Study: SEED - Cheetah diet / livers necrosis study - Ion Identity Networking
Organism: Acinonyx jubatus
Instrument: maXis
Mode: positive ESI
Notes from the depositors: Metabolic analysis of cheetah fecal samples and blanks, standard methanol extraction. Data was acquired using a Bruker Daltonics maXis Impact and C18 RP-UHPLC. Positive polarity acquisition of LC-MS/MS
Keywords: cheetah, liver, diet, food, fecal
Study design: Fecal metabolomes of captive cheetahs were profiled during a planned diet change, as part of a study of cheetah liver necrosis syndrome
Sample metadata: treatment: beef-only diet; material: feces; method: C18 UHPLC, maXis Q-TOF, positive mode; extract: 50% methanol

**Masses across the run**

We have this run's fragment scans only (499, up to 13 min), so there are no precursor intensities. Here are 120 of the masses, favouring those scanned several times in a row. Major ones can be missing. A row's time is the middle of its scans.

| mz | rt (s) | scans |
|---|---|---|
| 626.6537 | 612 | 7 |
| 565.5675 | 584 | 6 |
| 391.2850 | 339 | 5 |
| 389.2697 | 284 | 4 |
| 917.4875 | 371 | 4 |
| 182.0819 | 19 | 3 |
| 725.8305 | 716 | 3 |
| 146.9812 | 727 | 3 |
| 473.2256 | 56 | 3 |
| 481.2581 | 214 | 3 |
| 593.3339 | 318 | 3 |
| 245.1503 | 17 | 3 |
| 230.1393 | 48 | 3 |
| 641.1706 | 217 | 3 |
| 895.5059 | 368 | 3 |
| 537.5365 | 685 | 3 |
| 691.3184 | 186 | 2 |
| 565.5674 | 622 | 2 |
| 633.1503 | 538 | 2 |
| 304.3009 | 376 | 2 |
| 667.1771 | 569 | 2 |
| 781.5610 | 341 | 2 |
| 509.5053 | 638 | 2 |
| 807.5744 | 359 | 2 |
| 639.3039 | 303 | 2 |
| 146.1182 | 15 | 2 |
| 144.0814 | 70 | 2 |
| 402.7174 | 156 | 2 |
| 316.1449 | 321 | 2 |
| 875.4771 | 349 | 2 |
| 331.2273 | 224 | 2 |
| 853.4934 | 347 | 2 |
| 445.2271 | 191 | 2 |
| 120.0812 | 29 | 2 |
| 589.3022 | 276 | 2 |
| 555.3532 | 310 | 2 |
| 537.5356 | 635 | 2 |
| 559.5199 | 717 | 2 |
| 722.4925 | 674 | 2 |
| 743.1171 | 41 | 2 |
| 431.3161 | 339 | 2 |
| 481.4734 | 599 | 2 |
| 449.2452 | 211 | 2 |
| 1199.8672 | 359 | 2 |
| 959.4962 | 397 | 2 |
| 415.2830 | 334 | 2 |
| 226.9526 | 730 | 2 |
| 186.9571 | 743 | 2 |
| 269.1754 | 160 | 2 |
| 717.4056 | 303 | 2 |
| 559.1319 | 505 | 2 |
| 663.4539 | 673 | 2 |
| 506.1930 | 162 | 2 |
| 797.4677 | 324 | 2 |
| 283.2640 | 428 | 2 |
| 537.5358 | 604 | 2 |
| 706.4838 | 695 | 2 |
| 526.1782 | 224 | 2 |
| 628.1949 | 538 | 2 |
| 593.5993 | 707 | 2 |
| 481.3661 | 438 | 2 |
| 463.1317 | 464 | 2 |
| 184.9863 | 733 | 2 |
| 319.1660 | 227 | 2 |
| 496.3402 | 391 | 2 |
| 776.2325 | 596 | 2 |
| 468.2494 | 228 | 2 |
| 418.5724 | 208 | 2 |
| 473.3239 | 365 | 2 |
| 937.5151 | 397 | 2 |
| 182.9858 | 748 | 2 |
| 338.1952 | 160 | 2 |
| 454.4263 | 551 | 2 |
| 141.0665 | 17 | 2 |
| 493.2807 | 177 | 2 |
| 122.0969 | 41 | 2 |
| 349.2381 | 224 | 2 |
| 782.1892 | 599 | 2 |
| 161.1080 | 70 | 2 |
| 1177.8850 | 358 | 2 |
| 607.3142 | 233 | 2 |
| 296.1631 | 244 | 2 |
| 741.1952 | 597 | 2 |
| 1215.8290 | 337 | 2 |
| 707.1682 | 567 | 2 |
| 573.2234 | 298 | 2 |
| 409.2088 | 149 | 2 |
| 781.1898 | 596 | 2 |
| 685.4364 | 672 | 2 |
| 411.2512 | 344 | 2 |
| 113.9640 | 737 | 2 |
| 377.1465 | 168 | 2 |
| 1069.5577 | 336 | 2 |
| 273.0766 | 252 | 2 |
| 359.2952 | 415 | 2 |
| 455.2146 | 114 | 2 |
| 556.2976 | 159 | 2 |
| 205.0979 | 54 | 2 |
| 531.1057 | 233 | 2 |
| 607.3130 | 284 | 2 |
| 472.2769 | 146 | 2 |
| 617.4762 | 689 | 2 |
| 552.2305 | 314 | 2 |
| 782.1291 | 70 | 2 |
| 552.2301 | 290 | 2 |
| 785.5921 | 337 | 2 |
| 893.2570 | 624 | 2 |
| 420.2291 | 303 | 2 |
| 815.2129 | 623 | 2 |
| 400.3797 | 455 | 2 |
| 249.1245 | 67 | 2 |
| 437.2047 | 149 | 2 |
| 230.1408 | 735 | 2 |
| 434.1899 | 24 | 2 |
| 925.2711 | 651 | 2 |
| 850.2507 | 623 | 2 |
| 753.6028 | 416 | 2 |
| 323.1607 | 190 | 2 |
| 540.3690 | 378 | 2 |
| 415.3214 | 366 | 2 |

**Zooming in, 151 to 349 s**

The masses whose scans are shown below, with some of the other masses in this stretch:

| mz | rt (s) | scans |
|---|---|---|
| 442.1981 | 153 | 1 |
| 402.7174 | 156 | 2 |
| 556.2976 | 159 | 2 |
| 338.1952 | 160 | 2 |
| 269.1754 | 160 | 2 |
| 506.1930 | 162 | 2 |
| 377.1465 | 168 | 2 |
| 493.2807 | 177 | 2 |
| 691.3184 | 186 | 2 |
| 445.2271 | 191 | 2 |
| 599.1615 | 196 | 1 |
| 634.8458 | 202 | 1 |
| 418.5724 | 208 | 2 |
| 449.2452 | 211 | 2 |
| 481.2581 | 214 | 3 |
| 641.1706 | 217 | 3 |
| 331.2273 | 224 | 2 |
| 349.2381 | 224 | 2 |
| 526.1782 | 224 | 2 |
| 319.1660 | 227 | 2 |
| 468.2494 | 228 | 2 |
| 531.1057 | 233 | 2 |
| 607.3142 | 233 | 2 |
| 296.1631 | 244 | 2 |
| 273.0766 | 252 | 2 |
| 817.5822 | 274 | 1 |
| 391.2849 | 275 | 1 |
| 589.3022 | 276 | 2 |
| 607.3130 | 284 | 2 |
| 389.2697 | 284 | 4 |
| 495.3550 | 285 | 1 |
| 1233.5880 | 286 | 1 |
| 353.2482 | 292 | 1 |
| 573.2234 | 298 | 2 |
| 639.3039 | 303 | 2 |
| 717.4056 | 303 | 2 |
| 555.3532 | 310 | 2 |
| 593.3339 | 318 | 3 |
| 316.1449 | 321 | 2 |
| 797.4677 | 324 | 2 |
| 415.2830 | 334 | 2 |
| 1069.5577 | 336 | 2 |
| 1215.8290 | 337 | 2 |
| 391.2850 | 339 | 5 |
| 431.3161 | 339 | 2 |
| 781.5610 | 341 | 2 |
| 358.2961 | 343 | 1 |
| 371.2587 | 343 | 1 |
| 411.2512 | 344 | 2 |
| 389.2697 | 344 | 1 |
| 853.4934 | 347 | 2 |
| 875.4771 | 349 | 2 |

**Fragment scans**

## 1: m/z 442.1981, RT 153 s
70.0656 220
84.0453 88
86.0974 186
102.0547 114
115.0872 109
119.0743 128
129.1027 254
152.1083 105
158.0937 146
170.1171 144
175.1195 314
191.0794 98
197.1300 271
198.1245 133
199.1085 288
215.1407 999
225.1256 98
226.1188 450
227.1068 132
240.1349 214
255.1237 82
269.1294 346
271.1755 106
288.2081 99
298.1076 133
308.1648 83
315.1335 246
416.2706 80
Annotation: Fragments with one fitting formula: 129.1027 C6H13N2O+, 115.0872 C5H11N2O+, 102.0547 C4H8NO2+, 86.0974 C5H12N+, 70.0656 C4H8N+.

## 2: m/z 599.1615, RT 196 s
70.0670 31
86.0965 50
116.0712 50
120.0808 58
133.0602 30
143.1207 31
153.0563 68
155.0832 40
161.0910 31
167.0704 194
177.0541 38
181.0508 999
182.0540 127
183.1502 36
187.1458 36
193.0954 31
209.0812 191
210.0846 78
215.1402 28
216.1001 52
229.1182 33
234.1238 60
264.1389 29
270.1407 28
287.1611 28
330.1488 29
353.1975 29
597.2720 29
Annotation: Fragments with one fitting formula: 120.0808 C8H10N+, 86.0965 C5H12N+.

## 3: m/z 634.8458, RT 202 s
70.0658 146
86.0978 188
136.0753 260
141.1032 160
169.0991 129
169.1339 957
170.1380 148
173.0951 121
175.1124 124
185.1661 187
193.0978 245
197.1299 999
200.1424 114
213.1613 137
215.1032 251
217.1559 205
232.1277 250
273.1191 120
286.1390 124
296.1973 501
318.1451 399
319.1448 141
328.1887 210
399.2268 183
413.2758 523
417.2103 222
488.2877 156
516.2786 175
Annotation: Fragments with one fitting formula: 141.1032 C7H13N2O+, 70.0658 C4H8N+.

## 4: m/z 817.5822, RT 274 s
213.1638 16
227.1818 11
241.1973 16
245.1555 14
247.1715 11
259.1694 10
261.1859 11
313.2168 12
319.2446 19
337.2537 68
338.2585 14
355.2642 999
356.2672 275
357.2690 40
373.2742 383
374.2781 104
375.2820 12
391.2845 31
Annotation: Ion formula C48H81O10+; adduct and structure open. (p = 1.00)

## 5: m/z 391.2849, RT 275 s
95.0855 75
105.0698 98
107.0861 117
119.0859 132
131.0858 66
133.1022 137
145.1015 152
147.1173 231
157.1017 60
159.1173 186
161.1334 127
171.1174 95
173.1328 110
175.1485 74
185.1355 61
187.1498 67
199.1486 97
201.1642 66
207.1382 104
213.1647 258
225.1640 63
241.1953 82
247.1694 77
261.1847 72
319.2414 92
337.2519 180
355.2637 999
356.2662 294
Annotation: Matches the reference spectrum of cholic acid. Formula C24H40O5, ion [M+H-H2O]+, structure CC(CCC(=O)O)C1CCC2C3C(O)CC4CC(O)CCC4(C)C3CC(O)C12C.

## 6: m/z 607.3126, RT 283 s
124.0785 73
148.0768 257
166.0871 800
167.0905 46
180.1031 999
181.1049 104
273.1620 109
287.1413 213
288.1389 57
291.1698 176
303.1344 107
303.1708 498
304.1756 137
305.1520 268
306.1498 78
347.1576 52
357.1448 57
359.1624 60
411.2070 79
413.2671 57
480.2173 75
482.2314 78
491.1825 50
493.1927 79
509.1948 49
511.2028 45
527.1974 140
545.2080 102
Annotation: Ion C33H43N4O7+, likely [M+H]+ of C33H42N4O7; structure open. (p = 0.93) Class: Tetrapyrroles and derivatives.

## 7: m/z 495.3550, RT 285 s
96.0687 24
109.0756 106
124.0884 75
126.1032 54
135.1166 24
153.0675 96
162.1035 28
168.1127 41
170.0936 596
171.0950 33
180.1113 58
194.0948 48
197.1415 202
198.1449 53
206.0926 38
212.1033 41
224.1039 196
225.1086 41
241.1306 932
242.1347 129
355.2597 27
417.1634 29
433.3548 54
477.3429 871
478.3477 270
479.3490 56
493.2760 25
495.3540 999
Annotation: Ion C26H47N4O5+, likely [M+H]+ of C26H46N4O5; structure open. (p = 0.97).
Ranked candidates for C26H46N4O5 [M+H]+:
0.06 CCCCCCCCCCCCCC(O)CC(=O)NCCC(=O)NC(Cc1cncn1C)C(=O)O (in silico)
0.04 Cn1cncc1CC(NC(=O)CCNC(=O)CCCCCCCCCCCCCCCO)C(=O)O (in silico)
0.90 other

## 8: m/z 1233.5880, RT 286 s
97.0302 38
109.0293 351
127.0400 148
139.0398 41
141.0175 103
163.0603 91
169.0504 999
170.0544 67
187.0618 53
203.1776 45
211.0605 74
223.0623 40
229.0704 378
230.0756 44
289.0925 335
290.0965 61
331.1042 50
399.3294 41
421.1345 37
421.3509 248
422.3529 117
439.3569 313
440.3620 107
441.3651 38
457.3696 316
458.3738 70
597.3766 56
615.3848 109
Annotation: Ion formula C59H93O27+; adduct and structure open. (p = 0.97)

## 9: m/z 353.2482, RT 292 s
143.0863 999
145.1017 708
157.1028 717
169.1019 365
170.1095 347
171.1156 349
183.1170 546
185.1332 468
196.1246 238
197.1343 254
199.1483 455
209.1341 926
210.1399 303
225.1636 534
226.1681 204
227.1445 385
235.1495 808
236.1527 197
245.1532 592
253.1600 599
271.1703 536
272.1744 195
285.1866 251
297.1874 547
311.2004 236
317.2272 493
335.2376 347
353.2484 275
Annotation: Ion formula C24H33O2+; adduct and structure open. (p = 1.00) Class: Steroids and steroid derivatives.

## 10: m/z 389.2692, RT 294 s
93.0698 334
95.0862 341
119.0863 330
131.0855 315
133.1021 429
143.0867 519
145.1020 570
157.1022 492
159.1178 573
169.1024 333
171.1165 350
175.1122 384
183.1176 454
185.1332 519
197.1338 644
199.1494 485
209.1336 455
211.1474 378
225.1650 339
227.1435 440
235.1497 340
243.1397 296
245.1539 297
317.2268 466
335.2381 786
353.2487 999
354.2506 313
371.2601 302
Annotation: Ion formula C24H37O4+; adduct and structure open. (p = 1.00)

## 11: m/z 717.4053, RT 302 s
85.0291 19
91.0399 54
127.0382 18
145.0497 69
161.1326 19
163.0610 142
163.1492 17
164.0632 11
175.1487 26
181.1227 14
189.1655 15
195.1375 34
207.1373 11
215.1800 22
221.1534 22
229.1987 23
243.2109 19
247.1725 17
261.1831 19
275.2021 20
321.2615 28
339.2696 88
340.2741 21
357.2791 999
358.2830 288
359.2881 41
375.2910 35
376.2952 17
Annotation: Ion formula C36H61O14+; adduct and structure open. (p = 0.98)

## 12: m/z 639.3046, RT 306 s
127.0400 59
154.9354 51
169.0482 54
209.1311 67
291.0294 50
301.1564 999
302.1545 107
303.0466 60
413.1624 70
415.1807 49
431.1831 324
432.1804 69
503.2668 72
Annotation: Ranked ion formulas (unconfirmed): C36H44N2NaO7+ 0.18. Fragments with one fitting formula: 127.0400 C6H7O3+.

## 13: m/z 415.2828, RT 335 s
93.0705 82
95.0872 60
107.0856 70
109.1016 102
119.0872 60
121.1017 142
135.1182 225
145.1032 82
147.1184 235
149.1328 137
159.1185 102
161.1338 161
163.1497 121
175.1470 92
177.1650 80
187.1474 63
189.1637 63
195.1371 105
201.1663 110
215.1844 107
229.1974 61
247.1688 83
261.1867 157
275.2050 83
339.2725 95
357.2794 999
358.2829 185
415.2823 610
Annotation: [M+Na]+ of C24H40O4: ChenoDeoxyCholic acid, CC(CCC(=O)O)C1CCC2C3C(O)CC4CC(O)CCC4(C)C3CCC12C, or an isomer much like it. (p = 0.92)

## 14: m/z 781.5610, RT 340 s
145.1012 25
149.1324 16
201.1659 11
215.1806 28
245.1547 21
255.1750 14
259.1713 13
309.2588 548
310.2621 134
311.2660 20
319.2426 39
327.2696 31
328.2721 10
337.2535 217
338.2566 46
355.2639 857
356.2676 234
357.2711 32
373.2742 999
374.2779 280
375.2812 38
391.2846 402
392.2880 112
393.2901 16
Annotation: Ion formula C48H77O8+; adduct and structure open. (p = 1.00)

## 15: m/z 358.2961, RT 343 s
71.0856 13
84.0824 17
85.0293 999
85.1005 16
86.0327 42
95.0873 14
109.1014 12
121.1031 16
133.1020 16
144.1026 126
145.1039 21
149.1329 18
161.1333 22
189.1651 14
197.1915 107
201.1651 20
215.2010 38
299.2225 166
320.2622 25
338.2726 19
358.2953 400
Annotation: Fragments are those of a acylcarnitine. Mass fits CAR 13:0, C20H39NO4, as [M+H]+.

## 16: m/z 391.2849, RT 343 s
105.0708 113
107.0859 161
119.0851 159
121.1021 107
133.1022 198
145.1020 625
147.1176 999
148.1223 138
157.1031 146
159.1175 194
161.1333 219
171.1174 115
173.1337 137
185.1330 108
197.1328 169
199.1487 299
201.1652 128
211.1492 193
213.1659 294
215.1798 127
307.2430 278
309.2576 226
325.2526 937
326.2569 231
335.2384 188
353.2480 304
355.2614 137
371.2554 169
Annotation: Ion formula C24H39O4+; adduct and structure open. (p = 1.00) Class: Steroids and steroid derivatives.

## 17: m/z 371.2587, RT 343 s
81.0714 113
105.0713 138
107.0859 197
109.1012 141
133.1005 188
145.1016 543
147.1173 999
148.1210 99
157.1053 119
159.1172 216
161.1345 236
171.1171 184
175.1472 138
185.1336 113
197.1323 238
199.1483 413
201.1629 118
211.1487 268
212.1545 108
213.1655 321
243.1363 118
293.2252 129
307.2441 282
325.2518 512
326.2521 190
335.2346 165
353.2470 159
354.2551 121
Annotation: Ion formula C24H35O3+; adduct and structure open. (p = 1.00).
Ranked candidates for C24H34O3 [M+H]+:
0.10 CC(CCC(=O)O)C1CCC2C3C=CC4C=CCCC4(C)C3CC(=O)C12C (in silico)
0.04 3-Oxo-5beta-chola-8(14),11-dien-24-oic Acid, CC(CCC(=O)O)C1CCC2=C3CCC4CC(=O)CCC4(C)C3C=CC21C
0.86 other

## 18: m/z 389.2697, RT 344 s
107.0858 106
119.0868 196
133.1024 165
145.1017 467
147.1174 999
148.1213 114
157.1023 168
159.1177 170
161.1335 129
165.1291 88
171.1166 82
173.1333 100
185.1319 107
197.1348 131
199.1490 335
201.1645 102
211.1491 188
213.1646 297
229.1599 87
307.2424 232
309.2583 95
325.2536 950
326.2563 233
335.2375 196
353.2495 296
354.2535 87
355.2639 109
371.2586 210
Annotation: Ion formula C24H37O4+; adduct and structure open. (p = 1.00) Class: Steroids and steroid derivatives.

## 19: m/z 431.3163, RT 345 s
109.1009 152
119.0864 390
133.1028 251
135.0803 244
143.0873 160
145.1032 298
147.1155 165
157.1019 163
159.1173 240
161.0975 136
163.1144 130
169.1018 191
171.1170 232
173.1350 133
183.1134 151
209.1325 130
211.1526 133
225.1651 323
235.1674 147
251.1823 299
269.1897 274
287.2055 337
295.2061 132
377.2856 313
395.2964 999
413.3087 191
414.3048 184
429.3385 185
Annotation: Ion formula C27H43O4+; adduct and structure open. (p = 1.00). Class: Steroids and steroid derivatives.
Ranked candidates:
0.13 CC(CCCC(C)C1CCC2C3C(O)CC4CC(O)C(O)CC4(C)C3CC(O)C12C)C(=O)O as [M+H-2H2O]+
0.05 CC1=C(CCC(C)CO)OC2CC3C4CCC5CC(O)CCC5(C)C4CC(=O)C3(C)C12 as [M+H]+
0.82 other

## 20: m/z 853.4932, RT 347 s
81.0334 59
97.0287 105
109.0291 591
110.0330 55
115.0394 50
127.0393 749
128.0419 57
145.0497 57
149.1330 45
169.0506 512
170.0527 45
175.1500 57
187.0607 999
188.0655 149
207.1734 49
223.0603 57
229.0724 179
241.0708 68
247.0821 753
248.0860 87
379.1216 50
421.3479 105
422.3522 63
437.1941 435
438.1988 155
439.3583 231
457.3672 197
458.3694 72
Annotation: Ion C45H73O15+, likely [M+H]+ of C45H72O15; structure open. (p = 0.94)

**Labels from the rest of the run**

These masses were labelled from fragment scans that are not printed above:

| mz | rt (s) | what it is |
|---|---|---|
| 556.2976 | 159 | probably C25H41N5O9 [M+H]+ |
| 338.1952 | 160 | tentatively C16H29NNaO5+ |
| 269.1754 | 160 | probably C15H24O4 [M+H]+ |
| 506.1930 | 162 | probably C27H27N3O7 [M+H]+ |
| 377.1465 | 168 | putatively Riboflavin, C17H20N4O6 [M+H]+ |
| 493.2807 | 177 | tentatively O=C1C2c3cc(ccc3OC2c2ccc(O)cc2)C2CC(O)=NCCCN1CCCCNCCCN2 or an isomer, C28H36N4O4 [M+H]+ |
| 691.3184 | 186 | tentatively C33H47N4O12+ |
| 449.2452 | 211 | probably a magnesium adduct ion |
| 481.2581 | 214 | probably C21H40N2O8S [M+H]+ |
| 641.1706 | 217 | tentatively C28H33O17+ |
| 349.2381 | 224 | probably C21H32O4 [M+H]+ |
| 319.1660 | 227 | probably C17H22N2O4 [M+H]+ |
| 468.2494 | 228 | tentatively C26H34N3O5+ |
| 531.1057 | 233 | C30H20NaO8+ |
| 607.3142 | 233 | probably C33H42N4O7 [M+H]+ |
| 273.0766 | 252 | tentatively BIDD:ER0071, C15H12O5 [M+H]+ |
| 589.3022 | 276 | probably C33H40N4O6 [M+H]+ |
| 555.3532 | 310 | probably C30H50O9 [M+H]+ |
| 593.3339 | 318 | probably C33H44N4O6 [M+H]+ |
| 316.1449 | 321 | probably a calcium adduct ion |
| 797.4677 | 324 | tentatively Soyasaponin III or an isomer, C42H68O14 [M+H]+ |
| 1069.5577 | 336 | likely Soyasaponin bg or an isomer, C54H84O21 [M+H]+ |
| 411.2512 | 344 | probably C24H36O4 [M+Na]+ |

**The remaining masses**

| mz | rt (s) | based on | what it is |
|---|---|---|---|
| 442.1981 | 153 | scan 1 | unknown |
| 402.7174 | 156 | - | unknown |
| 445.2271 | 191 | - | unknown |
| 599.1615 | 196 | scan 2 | unknown |
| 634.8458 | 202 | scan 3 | unknown |
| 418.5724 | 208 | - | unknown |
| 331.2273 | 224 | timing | probably [M+H-H2O]+ of the molecule that gives 349.2381 (C21H32O4) |
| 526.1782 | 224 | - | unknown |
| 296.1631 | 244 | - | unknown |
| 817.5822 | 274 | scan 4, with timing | probably [2M+H]+ of the molecule that gives 391.2849 (putatively cholic acid) |
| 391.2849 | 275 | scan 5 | putatively cholic acid, C24H40O5 [M+H-H2O]+ |
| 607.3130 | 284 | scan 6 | probably C33H42N4O7 [M+H]+ |
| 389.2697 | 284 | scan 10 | C24H37O4+ |
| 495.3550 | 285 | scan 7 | probably C26H46N4O5 [M+H]+ |
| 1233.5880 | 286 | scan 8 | C59H93O27+ |
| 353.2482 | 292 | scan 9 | C24H33O2+ |
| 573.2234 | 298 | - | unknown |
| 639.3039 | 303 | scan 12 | unknown |
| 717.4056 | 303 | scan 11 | C36H61O14+ |
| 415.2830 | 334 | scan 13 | ChenoDeoxyCholic acid or an isomer, C24H40O4 [M+Na]+ |
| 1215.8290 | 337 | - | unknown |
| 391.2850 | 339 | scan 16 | C24H39O4+ |
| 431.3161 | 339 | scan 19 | C27H43O4+ |
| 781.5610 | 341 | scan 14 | C48H77O8+ |
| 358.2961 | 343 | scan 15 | CAR 13:0, C20H39NO4 [M+H]+ |
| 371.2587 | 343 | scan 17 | C24H35O3+ |
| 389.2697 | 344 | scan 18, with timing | probably [M+H]+ of the molecule that gives 411.2512 (C24H36O4) |
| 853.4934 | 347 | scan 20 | probably C45H72O15 [M+H]+ |
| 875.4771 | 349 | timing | probably [M+Na]+ of the molecule that gives 853.4934 (C45H72O15) |

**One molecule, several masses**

- At 224 s, 2 masses probably come from one molecule, C21H32O4: 349.2381 [M+H]+ and 331.2273 [M+H-H2O]+.
- At 275 s, 2 masses probably come from one molecule, putatively cholic acid (C24H40O5): 391.2849 [M+H-H2O]+ and 817.5822 [2M+H]+.
- At 344 s, 2 masses probably come from one molecule, C24H36O4: 411.2512 [M+Na]+ and 389.2697 [M+H]+.
- At 347 s, 2 masses probably come from one molecule, C45H72O15: 853.4934 [M+H]+ and 875.4771 [M+Na]+.